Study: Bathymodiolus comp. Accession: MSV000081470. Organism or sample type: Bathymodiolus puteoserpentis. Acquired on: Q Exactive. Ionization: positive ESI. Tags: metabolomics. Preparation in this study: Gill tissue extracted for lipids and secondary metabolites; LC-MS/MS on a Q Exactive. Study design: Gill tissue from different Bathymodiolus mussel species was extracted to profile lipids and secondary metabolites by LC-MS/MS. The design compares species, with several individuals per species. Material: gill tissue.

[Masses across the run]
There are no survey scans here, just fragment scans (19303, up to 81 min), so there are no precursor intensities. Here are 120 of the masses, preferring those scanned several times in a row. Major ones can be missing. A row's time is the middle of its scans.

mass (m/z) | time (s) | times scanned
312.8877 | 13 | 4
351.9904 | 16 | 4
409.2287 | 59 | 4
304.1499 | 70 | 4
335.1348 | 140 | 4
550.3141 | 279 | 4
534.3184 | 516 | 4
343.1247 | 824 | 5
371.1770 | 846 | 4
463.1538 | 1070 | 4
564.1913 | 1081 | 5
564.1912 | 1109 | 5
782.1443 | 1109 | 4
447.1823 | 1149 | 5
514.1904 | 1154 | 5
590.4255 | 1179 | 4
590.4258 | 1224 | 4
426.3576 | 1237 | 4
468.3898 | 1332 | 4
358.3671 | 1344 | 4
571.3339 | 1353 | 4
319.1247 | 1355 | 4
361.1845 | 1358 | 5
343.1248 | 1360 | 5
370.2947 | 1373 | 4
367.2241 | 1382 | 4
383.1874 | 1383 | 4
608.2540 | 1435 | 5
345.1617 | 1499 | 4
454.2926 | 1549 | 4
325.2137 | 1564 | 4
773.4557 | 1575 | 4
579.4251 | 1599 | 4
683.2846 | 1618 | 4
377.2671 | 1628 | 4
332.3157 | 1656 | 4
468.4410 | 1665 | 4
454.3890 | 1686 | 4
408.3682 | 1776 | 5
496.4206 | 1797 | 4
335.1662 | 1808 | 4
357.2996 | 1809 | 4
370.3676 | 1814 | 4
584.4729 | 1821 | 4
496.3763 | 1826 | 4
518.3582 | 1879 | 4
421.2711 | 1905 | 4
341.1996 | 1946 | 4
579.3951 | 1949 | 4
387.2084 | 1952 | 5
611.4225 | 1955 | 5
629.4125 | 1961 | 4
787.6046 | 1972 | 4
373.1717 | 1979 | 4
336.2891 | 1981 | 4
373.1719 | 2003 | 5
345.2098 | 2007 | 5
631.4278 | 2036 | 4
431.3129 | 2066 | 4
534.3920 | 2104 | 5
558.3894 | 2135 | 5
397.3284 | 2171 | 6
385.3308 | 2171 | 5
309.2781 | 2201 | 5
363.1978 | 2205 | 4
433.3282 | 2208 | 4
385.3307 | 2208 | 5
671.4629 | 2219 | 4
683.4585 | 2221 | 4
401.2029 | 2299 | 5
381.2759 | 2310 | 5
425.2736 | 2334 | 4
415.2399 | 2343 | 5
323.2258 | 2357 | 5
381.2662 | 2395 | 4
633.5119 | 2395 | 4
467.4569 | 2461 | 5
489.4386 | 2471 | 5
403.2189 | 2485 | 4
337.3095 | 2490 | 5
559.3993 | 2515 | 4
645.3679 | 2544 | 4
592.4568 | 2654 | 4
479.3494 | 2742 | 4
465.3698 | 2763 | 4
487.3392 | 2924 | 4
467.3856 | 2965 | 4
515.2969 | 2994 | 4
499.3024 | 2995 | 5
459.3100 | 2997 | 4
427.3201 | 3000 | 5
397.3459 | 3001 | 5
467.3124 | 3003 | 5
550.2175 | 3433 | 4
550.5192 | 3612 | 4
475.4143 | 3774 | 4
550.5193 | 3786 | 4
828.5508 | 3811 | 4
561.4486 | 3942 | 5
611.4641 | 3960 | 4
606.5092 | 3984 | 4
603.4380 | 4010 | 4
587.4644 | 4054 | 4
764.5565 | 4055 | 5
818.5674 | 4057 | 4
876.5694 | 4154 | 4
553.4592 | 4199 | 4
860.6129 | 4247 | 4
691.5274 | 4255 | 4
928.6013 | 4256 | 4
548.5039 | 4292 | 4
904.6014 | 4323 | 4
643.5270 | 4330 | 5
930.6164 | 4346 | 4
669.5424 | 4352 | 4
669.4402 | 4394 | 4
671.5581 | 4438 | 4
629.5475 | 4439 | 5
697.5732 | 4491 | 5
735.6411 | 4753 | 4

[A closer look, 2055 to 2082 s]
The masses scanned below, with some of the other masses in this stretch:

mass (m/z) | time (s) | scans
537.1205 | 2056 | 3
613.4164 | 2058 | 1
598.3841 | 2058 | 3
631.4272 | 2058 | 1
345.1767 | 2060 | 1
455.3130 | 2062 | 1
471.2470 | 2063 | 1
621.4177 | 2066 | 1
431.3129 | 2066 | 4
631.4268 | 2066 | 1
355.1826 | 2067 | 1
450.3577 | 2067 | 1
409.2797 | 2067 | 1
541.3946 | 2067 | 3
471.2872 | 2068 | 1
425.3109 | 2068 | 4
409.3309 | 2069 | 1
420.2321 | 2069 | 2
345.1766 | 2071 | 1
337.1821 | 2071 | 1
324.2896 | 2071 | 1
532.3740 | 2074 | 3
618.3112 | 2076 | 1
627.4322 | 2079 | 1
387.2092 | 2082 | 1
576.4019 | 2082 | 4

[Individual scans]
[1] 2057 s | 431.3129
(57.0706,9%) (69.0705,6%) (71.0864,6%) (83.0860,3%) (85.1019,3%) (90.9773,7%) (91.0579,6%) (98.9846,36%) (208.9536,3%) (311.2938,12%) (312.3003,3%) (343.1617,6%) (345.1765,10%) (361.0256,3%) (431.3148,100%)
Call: A weak lead: MG 22:3, C25H44O4, [M+Na]+. This ion alone may not settle the call.

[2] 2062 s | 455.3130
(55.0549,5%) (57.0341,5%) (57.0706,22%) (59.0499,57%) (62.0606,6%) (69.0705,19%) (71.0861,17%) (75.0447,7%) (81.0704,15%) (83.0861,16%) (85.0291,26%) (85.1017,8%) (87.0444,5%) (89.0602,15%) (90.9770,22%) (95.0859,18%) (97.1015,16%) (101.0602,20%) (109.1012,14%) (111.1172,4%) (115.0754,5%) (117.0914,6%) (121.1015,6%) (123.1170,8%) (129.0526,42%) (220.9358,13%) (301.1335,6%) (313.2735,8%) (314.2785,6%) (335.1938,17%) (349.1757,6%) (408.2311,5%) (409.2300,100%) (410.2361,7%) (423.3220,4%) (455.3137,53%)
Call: Fragments with one fitting formula: 101.0602 C5H9O2+, 95.0859 C7H11+, 85.0291 C4H5O2+, 69.0705 C5H9+, 57.0706 C4H9+. No confident formula. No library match.

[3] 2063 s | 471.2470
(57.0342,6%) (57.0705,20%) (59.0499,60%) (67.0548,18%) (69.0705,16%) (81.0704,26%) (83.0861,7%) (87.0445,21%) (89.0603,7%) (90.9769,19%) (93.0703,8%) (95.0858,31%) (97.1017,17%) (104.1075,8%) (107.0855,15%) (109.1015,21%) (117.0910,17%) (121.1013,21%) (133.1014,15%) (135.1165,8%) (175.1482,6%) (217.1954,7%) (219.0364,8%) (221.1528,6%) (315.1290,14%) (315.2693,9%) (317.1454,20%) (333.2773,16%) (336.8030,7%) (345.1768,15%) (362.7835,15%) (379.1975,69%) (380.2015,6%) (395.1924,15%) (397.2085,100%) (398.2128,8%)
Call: Fragments with one fitting formula: 121.1013 C9H13+, 109.1015 C8H13+, 95.0858 C7H11+, 87.0445 C4H7O2+, 81.0704 C6H9+. No confident formula. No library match.

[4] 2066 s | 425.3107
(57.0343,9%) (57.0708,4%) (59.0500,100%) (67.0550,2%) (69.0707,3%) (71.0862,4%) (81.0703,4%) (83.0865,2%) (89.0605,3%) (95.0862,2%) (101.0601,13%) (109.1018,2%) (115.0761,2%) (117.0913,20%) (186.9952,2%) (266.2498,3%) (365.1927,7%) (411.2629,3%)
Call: [M+H]+ of C21H44O8, probably PPG (7), CC(O)COC(C)COC(C)COC(C)COC(C)COC(C)COC(C)CO. Class: Organooxygen compounds.
Ranked candidates for C21H44O8 [M+H]+: 0.71 PPG (7), CC(O)COC(C)COC(C)COC(C)COC(C)COC(C)COC(C)CO | 0.29 other

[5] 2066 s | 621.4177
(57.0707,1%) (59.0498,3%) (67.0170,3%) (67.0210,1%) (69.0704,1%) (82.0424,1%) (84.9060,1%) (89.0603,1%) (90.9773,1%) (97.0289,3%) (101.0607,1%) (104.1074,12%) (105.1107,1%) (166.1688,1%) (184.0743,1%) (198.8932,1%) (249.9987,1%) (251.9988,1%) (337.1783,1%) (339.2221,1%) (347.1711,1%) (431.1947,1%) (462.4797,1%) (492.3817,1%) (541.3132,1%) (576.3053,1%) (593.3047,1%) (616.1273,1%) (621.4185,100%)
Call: Composition C30H62NaO11+; not identified further. This ion alone may not settle the call.

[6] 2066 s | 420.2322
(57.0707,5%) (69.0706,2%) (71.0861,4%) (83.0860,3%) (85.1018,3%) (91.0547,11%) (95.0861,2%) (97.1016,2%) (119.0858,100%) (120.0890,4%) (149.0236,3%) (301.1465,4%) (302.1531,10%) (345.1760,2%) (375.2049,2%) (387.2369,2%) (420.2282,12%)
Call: Fragments with one fitting formula: 119.0858 C9H11+, 91.0547 C7H7+. No confident formula. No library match.

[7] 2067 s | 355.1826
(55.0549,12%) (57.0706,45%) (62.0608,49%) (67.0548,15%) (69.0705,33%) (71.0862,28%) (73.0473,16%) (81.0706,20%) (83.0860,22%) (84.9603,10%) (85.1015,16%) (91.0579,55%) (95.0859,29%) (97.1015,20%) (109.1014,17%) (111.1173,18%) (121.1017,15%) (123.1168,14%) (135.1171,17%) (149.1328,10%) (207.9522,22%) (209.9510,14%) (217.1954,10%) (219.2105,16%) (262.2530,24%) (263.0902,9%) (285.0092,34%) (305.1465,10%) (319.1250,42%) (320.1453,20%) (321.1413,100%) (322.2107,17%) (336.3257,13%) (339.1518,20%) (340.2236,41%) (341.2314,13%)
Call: Fragments with one fitting formula: 97.1015 C7H13+, 95.0859 C7H11+, 83.0860 C6H11+, 71.0862 C5H11+, 69.0705 C5H9+. No confident formula. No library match.

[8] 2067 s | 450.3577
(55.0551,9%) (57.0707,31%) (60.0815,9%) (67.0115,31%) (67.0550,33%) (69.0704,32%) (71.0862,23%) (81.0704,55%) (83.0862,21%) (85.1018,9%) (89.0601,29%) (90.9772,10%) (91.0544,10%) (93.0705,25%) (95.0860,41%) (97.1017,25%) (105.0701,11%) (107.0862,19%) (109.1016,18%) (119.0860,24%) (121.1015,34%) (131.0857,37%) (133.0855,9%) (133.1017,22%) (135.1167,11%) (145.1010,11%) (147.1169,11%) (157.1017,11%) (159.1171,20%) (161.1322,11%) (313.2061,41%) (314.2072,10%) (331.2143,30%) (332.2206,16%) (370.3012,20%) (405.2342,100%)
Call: Ion formula probably C27H48NO4+.

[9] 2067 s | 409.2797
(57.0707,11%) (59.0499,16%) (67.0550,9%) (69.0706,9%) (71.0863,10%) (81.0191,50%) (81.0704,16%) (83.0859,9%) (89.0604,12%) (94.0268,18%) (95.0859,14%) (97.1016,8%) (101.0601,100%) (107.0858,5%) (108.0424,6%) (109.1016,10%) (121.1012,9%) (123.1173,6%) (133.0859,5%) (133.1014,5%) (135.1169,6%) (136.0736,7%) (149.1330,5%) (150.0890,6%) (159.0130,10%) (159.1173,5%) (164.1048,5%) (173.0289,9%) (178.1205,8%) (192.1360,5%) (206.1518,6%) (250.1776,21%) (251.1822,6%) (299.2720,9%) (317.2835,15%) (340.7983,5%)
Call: Likely formula C20H40O8 ([M+H]+, ion C20H41O8+). Class: Carboxylic acids and derivatives. This scan alone may not settle the call.

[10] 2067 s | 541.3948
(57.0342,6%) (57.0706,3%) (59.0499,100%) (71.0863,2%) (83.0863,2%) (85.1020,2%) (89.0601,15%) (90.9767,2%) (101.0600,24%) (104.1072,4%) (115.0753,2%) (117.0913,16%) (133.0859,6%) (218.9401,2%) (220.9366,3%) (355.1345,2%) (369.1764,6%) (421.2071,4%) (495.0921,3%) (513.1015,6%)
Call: Likely PPG (9), CC(O)COC(C)COC(C)COC(C)COC(C)COC(C)COC(C)COC(C)COC(C)CO or a close isomer (C27H56O10, [M+H]+). Class: Organooxygen compounds.
Ranked candidates for C27H56O10 [M+H]+: 0.36 PPG (9), CC(O)COC(C)COC(C)COC(C)COC(C)COC(C)COC(C)COC(C)COC(C)CO | 0.64 other

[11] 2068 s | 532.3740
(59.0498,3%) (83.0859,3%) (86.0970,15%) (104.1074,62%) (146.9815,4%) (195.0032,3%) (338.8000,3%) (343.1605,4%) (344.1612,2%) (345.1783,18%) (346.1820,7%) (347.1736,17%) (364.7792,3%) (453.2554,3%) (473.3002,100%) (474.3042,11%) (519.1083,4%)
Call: A weak lead: LPC O-18:0, C26H56NO6P, [M+Na]+.

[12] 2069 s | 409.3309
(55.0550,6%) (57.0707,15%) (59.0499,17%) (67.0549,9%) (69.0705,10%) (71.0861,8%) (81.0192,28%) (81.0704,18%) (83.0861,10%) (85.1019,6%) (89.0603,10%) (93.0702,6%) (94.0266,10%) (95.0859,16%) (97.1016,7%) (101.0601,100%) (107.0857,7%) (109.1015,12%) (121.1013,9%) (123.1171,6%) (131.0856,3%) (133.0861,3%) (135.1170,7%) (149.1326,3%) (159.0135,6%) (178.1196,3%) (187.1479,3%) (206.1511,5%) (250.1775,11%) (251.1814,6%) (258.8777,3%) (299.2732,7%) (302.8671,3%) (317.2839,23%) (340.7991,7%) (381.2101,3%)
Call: Elutes with scan 1, and the two masses fit one molecule, C25H44O4, as [M+Na]+ there and [M+H]+ here. So this ion is probably C25H45O4+.

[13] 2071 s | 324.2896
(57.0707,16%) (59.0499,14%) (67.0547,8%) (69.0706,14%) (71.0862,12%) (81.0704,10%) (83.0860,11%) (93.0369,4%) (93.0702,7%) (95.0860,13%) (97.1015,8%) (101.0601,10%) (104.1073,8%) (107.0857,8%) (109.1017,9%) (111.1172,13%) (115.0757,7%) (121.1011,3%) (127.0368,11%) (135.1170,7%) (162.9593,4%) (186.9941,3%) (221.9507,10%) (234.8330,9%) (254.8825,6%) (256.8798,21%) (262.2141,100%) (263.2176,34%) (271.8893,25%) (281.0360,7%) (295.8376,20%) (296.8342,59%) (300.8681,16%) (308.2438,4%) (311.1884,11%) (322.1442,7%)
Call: Ion formula probably C20H38NO2+.

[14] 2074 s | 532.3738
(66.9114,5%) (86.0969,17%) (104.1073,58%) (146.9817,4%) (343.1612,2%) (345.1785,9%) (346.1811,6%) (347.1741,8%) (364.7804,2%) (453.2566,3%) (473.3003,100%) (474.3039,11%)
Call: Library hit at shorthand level: LPC O-18:0 | C26H56NO6P | [M+Na]+.

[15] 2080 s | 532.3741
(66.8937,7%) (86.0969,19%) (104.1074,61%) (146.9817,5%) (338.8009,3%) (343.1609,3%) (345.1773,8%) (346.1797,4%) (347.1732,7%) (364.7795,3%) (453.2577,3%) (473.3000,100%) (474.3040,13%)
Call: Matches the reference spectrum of LPC O-18:0: C26H56NO6P, ion [M+Na]+.

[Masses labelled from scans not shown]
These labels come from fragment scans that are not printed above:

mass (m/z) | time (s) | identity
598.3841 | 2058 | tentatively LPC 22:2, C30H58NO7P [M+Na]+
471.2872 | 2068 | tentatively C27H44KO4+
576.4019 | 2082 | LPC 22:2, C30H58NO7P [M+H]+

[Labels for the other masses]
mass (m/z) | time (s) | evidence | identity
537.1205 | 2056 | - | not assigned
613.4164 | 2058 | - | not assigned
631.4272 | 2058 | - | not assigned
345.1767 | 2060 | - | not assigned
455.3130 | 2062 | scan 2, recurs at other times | not assigned (perhaps background, or a peak's tail)
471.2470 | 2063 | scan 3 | not assigned
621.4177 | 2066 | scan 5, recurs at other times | probably C30H62NaO11+ (perhaps background, or a peak's tail)
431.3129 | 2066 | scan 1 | tentatively MG 22:3, C25H44O4 [M+Na]+
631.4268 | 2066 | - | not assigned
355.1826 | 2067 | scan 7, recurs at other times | not assigned (perhaps background, or a peak's tail)
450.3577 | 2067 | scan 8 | tentatively C27H48NO4+
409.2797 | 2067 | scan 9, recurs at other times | probably C20H40O8 [M+H]+ (perhaps background, or a peak's tail)
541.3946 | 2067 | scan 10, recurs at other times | likely PPG (9) or an isomer, C27H56O10 [M+H]+, usually a lab contaminant (perhaps background, or a peak's tail)
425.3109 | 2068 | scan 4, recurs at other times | likely PPG (7), C21H44O8 [M+H]+, usually a lab contaminant (perhaps background, or a peak's tail)
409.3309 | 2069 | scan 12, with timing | probably [M+H]+ of the molecule that gives 431.3129 (tentatively MG 22:3)
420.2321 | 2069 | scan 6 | not assigned
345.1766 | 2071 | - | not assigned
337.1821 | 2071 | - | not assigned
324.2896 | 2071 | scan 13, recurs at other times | tentatively C20H38NO2+ (perhaps background, or a peak's tail)
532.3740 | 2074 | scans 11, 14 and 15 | putatively LPC O-18:0, C26H56NO6P [M+Na]+
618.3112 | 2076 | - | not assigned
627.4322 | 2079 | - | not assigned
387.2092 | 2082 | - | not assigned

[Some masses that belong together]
- At 2066 s, 2 masses probably come from one molecule, tentatively MG 22:3 (C25H44O4): 431.3129 [M+Na]+ and 409.3309 [M+H]+.